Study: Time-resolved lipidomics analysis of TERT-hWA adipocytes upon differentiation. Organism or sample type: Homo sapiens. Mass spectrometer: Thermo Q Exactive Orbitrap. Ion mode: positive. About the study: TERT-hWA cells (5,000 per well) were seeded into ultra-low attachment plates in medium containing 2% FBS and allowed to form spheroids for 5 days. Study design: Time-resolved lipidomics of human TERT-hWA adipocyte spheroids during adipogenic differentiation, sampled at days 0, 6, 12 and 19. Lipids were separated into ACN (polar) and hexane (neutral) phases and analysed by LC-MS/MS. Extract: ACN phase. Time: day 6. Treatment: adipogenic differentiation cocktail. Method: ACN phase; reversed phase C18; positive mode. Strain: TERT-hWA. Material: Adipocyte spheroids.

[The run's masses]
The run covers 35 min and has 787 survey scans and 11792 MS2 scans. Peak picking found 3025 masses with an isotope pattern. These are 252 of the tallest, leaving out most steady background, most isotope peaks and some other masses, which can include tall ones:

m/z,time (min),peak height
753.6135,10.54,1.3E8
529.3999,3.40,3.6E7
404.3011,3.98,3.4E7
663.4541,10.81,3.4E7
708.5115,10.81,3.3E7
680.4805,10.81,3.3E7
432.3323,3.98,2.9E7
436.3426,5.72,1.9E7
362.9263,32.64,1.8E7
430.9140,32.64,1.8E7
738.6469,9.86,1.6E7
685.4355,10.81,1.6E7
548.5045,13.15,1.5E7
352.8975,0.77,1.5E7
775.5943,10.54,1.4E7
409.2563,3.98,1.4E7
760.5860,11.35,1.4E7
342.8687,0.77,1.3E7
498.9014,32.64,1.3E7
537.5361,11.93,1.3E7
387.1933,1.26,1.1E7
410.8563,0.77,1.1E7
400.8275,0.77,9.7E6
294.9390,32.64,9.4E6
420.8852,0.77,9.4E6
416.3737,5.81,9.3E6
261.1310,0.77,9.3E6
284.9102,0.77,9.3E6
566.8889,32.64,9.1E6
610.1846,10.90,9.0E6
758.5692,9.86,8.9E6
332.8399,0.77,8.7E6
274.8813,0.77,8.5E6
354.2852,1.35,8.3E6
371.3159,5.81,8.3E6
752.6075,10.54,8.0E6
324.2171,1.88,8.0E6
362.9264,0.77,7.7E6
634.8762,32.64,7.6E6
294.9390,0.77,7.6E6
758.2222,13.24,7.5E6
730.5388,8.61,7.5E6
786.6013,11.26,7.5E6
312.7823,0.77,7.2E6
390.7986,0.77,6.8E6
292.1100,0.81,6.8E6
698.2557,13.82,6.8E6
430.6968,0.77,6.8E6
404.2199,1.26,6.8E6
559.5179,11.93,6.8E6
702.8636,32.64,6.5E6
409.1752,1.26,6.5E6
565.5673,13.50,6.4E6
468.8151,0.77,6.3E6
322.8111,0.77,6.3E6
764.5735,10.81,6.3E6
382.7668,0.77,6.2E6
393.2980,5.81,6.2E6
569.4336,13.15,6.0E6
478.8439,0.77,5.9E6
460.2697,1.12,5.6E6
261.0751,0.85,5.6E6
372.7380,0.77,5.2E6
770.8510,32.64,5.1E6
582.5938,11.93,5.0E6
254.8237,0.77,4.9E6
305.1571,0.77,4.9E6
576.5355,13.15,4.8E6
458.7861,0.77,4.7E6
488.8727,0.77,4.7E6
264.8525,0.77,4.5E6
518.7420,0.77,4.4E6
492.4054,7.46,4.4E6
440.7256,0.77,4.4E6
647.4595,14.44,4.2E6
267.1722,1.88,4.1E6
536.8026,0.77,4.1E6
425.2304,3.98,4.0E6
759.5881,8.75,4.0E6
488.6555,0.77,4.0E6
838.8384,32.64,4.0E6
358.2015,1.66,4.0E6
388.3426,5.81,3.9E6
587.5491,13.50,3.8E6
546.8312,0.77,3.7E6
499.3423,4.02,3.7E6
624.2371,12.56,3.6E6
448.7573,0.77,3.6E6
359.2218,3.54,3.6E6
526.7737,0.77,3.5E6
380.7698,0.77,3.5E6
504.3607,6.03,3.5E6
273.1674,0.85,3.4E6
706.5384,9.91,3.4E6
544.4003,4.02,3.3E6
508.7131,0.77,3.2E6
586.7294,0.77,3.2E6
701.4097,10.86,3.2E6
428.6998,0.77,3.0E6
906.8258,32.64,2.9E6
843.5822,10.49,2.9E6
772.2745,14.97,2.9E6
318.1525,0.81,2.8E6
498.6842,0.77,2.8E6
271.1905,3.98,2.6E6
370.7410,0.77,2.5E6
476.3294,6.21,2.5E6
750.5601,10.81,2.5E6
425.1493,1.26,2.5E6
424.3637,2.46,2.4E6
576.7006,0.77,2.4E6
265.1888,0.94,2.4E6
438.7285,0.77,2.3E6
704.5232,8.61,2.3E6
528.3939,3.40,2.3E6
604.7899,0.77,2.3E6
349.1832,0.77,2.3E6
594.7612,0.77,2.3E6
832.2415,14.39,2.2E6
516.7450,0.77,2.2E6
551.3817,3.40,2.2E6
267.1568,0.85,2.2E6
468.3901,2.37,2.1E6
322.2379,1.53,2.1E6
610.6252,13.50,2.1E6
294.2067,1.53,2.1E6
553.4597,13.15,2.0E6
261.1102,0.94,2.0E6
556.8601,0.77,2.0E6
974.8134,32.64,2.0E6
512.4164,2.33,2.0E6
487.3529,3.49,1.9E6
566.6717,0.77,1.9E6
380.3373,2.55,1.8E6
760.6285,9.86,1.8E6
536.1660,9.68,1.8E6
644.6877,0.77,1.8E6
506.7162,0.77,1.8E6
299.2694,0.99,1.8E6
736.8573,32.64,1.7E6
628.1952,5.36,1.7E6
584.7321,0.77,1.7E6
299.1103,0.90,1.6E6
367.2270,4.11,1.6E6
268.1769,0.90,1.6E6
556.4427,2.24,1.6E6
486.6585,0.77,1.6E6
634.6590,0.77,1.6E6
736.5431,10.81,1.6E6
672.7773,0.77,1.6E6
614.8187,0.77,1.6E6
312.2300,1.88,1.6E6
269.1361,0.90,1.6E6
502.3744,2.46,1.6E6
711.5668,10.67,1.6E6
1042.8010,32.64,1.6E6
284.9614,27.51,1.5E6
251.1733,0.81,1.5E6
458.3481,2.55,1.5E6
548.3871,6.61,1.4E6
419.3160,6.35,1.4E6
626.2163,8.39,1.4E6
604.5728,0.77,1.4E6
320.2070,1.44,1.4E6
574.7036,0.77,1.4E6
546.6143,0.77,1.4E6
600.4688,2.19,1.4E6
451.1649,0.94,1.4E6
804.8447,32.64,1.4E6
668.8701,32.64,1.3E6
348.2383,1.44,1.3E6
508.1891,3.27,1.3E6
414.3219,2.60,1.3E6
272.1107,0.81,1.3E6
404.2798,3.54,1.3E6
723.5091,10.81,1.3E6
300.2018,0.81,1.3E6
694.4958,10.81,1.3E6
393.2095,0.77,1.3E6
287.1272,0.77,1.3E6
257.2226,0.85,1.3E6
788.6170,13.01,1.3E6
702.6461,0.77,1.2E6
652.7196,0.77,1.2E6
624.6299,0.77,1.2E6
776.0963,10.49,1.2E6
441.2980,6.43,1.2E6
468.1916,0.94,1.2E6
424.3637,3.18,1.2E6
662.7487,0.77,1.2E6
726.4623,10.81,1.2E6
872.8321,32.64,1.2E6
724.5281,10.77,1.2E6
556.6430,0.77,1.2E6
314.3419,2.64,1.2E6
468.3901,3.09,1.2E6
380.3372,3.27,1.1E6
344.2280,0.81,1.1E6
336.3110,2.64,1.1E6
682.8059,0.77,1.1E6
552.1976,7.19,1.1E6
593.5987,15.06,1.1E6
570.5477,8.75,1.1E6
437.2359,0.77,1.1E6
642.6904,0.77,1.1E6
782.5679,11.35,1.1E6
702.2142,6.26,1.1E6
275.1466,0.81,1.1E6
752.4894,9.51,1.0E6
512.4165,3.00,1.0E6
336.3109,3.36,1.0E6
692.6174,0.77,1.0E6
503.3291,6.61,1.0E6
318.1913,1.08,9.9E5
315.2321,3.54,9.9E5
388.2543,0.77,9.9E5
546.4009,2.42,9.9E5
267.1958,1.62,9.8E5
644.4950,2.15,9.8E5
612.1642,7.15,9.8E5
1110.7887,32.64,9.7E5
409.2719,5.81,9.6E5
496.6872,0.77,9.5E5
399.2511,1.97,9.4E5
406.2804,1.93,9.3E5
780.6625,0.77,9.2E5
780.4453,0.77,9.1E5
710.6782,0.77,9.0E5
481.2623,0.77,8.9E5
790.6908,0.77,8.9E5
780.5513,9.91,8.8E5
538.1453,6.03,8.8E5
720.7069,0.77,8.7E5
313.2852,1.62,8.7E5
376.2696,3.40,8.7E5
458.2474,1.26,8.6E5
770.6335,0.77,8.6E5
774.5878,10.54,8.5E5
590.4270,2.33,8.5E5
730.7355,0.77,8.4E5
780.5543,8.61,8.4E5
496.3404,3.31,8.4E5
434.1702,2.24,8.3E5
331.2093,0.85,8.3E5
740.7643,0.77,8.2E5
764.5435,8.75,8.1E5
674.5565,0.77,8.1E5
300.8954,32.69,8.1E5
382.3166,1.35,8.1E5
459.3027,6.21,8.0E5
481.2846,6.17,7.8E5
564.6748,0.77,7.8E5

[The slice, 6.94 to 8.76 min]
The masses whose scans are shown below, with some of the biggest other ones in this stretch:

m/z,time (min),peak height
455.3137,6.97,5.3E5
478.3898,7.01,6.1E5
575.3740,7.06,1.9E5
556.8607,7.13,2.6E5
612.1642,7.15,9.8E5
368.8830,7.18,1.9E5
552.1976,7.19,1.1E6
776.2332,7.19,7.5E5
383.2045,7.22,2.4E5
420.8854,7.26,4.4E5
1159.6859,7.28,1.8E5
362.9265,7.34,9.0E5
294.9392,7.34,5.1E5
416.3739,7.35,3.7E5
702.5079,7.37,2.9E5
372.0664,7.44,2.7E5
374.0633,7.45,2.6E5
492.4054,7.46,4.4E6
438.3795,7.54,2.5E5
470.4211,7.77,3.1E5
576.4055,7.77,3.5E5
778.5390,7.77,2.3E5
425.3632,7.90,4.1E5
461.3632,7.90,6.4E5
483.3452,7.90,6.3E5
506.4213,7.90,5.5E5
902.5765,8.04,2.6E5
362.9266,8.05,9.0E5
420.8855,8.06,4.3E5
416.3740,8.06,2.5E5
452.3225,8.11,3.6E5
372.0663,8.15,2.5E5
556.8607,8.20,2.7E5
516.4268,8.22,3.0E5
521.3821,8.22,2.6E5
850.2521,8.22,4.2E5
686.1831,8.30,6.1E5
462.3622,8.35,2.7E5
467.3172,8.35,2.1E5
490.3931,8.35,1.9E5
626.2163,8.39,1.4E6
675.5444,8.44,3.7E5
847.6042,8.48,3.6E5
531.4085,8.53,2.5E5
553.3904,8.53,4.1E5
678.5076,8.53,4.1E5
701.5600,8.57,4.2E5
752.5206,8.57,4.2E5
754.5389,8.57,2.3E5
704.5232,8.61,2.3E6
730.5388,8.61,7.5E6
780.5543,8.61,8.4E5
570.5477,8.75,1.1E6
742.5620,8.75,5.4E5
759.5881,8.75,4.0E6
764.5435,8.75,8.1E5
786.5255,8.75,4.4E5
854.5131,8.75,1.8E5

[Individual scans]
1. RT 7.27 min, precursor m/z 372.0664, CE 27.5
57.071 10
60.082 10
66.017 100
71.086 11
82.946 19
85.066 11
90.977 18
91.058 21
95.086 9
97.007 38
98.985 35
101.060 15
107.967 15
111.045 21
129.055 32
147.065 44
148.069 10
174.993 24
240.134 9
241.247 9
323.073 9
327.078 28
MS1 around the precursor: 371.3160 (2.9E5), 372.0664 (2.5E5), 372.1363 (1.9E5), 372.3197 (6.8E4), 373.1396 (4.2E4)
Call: Low-mass fragments fit 147.065 C6H11O4+, 129.055 C6H9O3+, 111.045 C6H7O2+, 101.060 C5H9O2+, 95.086 C7H11+. The spectrum may be mixed.

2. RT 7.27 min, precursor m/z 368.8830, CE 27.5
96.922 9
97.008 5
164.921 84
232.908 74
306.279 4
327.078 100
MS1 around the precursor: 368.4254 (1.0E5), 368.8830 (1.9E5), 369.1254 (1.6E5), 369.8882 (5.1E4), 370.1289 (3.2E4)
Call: Likely inorganic or metal-containing ion. The spectrum may be mixed.

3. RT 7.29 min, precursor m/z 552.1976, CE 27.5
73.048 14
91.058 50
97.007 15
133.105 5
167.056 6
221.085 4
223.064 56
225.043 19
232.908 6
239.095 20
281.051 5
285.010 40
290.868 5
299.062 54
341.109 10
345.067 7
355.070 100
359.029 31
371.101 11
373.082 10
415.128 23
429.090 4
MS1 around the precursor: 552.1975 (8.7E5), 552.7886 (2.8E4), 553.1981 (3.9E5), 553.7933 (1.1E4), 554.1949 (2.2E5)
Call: Likely siloxane background ion.

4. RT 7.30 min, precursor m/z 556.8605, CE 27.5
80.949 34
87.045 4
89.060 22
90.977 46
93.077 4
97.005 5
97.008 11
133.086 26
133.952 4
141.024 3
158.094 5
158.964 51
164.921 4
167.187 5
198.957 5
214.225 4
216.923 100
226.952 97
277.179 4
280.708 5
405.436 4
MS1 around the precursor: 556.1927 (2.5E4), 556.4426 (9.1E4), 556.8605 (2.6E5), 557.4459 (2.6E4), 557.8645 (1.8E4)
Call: Likely inorganic or metal-containing ion.

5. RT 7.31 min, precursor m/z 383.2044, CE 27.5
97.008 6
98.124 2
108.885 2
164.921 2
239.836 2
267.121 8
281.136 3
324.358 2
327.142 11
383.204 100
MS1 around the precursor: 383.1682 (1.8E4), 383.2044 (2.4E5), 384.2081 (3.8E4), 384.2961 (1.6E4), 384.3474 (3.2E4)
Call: [M+Na]+ of C18H32O7; best candidate, uncertain: Tributyl citrate, CCCCOC(=O)CC(O)(CC(=O)OCCCC)C(=O)OCCCC. This scan alone may not settle the call.
Annotated peaks: 383.204: C18H32NaO7+ (precursor) | 327.142: C14H24NaO7+ | 281.136: C13H22NaO5+ | 267.121: C12H20NaO5+
Ranked candidates for C18H32O7 [M+Na]+: 63% Tributyl citrate, CCCCOC(=O)CC(O)(CC(=O)OCCCC)C(=O)OCCCC | 14% tris(2-methylpropyl) 2-hydroxypropane-1,2,3-tricarboxylate, CC(C)COC(=O)CC(O)(CC(=O)OCC(C)C)C(=O)OCC(C)C | 23% something else

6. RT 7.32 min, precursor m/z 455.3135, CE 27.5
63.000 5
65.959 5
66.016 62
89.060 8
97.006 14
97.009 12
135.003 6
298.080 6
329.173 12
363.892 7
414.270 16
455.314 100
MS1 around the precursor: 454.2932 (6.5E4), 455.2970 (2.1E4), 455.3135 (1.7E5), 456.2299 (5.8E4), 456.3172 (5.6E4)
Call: The ion is C27H44NaO4+. This scan alone may not settle the call.

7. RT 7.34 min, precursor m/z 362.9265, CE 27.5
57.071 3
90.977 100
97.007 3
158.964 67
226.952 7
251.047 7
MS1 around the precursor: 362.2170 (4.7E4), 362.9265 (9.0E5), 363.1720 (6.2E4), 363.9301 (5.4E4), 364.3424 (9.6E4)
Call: Likely salt cluster ion.

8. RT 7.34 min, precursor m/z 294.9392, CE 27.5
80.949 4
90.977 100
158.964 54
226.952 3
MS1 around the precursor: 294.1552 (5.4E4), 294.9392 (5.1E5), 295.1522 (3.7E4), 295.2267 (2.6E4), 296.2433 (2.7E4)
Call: Likely salt cluster ion.

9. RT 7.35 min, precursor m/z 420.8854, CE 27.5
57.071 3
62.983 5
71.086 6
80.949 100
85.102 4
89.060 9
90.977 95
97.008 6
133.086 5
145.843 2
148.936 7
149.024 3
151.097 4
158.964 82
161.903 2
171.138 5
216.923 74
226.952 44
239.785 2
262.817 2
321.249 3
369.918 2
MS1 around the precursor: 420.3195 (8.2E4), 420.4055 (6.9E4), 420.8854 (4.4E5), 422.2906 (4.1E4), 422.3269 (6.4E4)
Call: Likely inorganic or metal-containing ion.

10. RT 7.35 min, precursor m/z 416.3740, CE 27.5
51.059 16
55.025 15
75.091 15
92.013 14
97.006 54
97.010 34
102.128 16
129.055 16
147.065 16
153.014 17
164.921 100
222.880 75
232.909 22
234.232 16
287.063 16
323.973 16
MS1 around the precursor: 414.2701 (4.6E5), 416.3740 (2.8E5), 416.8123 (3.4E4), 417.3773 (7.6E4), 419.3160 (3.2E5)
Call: Best ion formula, uncertain: C24H50NO4+. This scan alone may not settle the call. Some main peaks are unassigned, so the spectrum may be mixed.

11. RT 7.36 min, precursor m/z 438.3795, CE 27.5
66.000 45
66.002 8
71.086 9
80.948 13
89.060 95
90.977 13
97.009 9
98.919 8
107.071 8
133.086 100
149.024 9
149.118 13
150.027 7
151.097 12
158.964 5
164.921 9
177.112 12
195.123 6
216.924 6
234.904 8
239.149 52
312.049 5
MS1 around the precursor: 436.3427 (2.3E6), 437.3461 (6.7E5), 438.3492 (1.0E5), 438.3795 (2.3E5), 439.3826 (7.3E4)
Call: Ion C23H52NO6+, likely [M+NH4]+ of C23H48O6; structure open. Likely class: Organooxygen compounds.
Annotated peaks: 239.149: C10H23O6+ | 195.123: C8H19O5+ | 151.097: C6H15O4+ | 149.118: C7H17O3+ | 107.071: C4H11O3+ | 71.086: C5H11+
Ranked candidates for C23H48O6 [M+NH4]+: 20% 2-[2-[2-[2-(2-tridecoxyethoxy)ethoxy]ethoxy]ethoxy]ethanol, CCCCCCCCCCCCCOCCOCCOCCOCCOCCO | 8% CCCCCCCCCCCC(C)OCCOCCOCCOCCOCCO (in silico) | 72% something else

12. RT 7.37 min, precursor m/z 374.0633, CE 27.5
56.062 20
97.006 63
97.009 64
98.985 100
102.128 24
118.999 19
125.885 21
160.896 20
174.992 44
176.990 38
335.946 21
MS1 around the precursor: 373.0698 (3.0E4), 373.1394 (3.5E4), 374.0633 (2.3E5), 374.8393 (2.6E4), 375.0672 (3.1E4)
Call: Likely inorganic or metal-containing ion. This scan alone may not settle the call.

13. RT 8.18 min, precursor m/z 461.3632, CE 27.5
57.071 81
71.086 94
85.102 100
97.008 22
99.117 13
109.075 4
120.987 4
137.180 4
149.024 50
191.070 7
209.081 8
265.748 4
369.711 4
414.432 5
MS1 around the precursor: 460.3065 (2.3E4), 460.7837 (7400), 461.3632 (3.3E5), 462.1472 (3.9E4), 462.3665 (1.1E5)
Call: [M+H]+ of C29H48O4; a weak lead is CC(C)CCCCCCCCOC(=O)c1ccccc1C(=O)OCCCCCCCC(C)C or something close to it. Likely class: Benzene and substituted derivatives.
Annotated peaks: 209.081: C11H13O4+ | 191.070: C11H11O3+ | 149.024: C8H5O3+ | 99.117: C7H15+ | 85.102: C6H13+ | 71.086: C5H11+ | 57.071: C4H9+
Ranked candidates for C29H48O4 [M+H]+: 16% CC(C)CCCCCCCCOC(=O)c1ccccc1C(=O)OCCCCCCCC(C)C | 8% 1-O-decyl 2-O-undecyl benzene-1,2-dicarboxylate, CCCCCCCCCCCOC(=O)c1ccccc1C(=O)OCCCCCCCCCC | 5% CC(C)CCCCCCCCCCOC(=O)c1ccccc1C(=O)OCCCCCC(C)C | 4% 1-O-decyl 2-O-(9-methyldecyl) benzene-1,2-dicarboxylate, CCCCCCCCCCOC(=O)c1ccccc1C(=O)OCCCCCCCCC(C)C | 3% 2-O-(8-methylnonyl) 1-O-undecyl benzene-1,2-dicarboxylate, CCCCCCCCCCCOC(=O)c1ccccc1C(=O)OCCCCCCCC(C)C | 64% something else

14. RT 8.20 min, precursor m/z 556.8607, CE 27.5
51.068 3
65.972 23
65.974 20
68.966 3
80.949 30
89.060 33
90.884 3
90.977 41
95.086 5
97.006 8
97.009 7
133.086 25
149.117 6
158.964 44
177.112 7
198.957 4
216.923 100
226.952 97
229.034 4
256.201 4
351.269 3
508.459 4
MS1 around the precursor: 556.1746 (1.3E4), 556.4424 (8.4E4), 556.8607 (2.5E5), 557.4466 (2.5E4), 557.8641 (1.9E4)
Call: Likely inorganic or metal-containing ion.

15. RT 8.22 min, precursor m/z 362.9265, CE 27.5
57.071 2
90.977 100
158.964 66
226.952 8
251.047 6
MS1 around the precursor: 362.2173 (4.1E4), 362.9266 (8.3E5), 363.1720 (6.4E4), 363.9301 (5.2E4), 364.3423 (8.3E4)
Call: Likely salt cluster ion.

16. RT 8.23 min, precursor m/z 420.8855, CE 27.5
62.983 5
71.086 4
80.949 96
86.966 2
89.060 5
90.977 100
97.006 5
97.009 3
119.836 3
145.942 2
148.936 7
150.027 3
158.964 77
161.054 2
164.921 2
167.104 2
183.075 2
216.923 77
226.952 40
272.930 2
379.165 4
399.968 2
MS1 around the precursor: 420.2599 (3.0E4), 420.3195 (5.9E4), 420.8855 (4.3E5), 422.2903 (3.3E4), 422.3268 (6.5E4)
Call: Likely inorganic or metal-containing ion.

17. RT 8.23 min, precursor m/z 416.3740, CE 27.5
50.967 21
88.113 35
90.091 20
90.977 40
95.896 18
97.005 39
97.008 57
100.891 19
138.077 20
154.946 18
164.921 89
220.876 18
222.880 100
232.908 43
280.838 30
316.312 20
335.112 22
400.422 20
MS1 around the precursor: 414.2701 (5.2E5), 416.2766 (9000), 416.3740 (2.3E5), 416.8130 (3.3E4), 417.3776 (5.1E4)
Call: Best ion formula, uncertain: C24H50NO4+. This scan alone may not settle the call. Some main peaks are unassigned, so the spectrum may be mixed.

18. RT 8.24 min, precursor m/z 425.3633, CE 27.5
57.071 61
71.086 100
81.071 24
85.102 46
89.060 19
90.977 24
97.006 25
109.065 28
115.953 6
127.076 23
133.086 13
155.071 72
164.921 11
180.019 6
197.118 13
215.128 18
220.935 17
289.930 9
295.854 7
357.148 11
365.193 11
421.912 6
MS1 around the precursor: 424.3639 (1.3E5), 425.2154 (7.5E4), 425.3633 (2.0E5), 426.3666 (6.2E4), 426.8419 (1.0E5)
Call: Likely DINCH, CC(C)CCCCCCOC(=O)C1CCCCC1C(=O)OCCCCCCC(C)C (C26H48O4, [M+H]+). Likely class: Fatty Acyls.
Annotated peaks: 215.128: C11H19O4+ | 197.118: C11H17O3+ | 155.071: C8H11O3+ | 127.076: C7H11O2+ | 109.065: C7H9O+ | 85.102: C6H13+ | 81.071: C6H9+ | 71.086: C5H11+ | 57.071: C4H9+
Ranked candidates for C26H48O4 [M+H]+: 81% DINCH, CC(C)CCCCCCOC(=O)C1CCCCC1C(=O)OCCCCCCC(C)C | 19% something else

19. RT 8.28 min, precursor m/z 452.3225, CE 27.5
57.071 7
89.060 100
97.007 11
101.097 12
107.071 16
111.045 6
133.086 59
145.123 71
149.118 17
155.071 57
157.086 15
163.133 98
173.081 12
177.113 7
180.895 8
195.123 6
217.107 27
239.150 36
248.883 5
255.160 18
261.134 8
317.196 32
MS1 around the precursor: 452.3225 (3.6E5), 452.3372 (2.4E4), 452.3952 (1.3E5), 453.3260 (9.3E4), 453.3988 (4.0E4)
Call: Likely Bis[2-(2-butoxyethoxy)ethyl] hexandioate, CCCCOCCOCCOC(=O)CCCCC(=O)OCCOCCOCCCC (C22H42O8, [M+NH4]+).
Annotated peaks: 239.150: C10H23O6+ | 217.107: C10H17O5+ | 195.123: C8H19O5+ | 177.113: C8H17O4+ | 173.081: C8H13O4+ | 163.133: C8H19O3+ | 157.086: C8H13O3+ | 155.071: C8H11O3+ | 149.118: C7H17O3+ | 145.123: C8H17O2+ | 133.086: C6H13O3+ | 111.045: C6H7O2+ | 107.071: C4H11O3+ | 101.097: C6H13O+ | 89.060: C4H9O2+ | 57.071: C4H9+
Ranked candidates for C22H42O8 [M+NH4]+: 72% Bis[2-(2-butoxyethoxy)ethyl] hexandioate, CCCCOCCOCCOC(=O)CCCCC(=O)OCCOCCOCCCC | 28% something else

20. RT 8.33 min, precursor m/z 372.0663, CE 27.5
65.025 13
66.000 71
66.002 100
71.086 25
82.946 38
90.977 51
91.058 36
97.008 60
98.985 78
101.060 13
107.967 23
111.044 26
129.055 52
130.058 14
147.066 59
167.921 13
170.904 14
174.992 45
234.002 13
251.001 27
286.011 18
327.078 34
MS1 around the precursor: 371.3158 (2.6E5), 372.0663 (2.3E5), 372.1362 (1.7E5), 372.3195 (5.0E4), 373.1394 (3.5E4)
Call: Low-mass fragments fit 147.066 C6H11O4+, 129.055 C6H9O3+, 111.044 C6H7O2+, 101.060 C5H9O2+. The spectrum may be mixed.

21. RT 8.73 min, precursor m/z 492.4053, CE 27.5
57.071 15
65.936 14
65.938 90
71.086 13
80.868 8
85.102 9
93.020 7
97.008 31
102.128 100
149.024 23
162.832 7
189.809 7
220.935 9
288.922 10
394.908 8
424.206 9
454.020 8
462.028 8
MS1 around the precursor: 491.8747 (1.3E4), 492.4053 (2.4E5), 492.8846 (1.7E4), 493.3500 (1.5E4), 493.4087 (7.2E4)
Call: Best ion formula, uncertain: C30H54NO4+.
Annotated peaks: 149.024: C8H5O3+ | 85.102: C6H13+ | 71.086: C5H11+ | 57.071: C4H9+

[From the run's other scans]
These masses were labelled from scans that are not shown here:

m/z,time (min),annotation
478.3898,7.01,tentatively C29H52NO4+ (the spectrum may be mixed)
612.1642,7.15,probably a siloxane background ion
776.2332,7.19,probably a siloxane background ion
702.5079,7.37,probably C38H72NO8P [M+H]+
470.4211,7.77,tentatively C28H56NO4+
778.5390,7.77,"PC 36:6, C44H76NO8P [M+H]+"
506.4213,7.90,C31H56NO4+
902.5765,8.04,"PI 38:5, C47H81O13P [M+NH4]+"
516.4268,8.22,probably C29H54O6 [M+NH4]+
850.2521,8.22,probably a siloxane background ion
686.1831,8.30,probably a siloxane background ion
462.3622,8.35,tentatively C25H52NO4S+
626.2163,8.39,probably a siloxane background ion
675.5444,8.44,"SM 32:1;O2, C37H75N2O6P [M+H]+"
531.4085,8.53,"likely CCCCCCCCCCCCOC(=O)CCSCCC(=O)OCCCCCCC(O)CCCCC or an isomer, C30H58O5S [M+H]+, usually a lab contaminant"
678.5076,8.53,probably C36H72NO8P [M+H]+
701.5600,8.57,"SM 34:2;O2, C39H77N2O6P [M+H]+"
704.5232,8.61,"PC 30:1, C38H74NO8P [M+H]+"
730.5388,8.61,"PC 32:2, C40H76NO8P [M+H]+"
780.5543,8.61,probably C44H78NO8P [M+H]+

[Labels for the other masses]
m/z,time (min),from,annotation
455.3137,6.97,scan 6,probably C27H44NaO4+
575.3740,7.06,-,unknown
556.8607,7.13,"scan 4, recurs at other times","probably an inorganic or metal-containing ion (perhaps background, or a peak's tail)"
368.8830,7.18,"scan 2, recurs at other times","probably an inorganic or metal-containing ion (perhaps background, or a peak's tail)"
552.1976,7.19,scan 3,probably a siloxane background ion
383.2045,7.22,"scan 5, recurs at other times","tentatively Tributyl citrate, C18H32O7 [M+Na]+, usually a lab contaminant (perhaps background, or a peak's tail)"
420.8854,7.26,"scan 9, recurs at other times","probably an inorganic or metal-containing ion (perhaps background, or a peak's tail)"
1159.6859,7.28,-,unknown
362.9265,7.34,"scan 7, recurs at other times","probably a salt cluster ion (perhaps background, or a peak's tail)"
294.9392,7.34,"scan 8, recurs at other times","probably a salt cluster ion (perhaps background, or a peak's tail)"
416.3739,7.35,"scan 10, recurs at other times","tentatively C24H50NO4+ (the spectrum may be mixed) (perhaps background, or a peak's tail)"
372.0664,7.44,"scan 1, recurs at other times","unknown (perhaps background, or a peak's tail)"
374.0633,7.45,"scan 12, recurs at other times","probably an inorganic or metal-containing ion (perhaps background, or a peak's tail)"
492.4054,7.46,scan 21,tentatively C30H54NO4+
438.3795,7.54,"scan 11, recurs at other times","probably C23H48O6 [M+NH4]+ (perhaps background, or a peak's tail)"
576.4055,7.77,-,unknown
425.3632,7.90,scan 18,"likely DINCH, C26H48O4 [M+H]+, usually a lab contaminant"
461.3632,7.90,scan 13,"tentatively CC(C)CCCCCCCCOC(=O)c1ccccc1C(=O)OCCCCCCCC(C)C or an isomer, C29H48O4 [M+H]+, usually a lab contaminant"
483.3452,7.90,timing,"probably [M+Na]+ of the molecule that gives 461.3632 (C29H48O4), usually a lab contaminant"
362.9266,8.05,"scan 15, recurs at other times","probably a salt cluster ion (perhaps background, or a peak's tail)"
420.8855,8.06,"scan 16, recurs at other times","probably an inorganic or metal-containing ion (perhaps background, or a peak's tail)"
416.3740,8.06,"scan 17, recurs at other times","tentatively C24H50NO4+ (the spectrum may be mixed) (perhaps background, or a peak's tail)"
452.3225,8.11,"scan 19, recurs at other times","likely Bis[2-(2-butoxyethoxy)ethyl] hexandioate, C22H42O8 [M+NH4]+, usually a lab contaminant (perhaps background, or a peak's tail)"
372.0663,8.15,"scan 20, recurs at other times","unknown (perhaps background, or a peak's tail)"
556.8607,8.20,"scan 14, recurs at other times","probably an inorganic or metal-containing ion (perhaps background, or a peak's tail)"
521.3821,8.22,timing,probably [M+Na]+ of the molecule that gives 516.4268 (C29H54O6)
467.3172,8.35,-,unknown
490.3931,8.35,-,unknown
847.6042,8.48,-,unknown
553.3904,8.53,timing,"probably [M+Na]+ of the molecule that gives 531.4085 (likely CCCCCCCCCCCCOC(=O)CCSCCC(=O)OCCCCCCC(O)CCCCC or an isomer), usually a lab contaminant"
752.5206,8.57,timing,probably [M+Na]+ of the molecule that gives 730.5388 (PC 32:2)
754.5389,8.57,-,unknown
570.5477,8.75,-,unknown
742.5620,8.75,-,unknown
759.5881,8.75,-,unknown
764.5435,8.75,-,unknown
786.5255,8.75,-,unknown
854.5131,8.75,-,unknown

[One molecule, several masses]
- At 7.90 min, 2 masses probably come from one molecule, tentatively CC(C)CCCCCCCCOC(=O)c1ccccc1C(=O)OCCCCCCCC(C)C or an isomer (C29H48O4), usually a lab contaminant: 461.3632 [M+H]+ and 483.3452 [M+Na]+.
- At 8.22 min, 2 masses probably come from one molecule, C29H54O6: 516.4268 [M+NH4]+ and 521.3821 [M+Na]+.
- At 8.53 min, 2 masses probably come from one molecule, likely CCCCCCCCCCCCOC(=O)CCSCCC(=O)OCCCCCCC(O)CCCCC or an isomer (C30H58O5S), usually a lab contaminant: 531.4085 [M+H]+ and 553.3904 [M+Na]+.
- At 8.61 min, 2 masses probably come from one molecule, PC 32:2 (C40H76NO8P): 730.5388 [M+H]+ and 752.5206 [M+Na]+.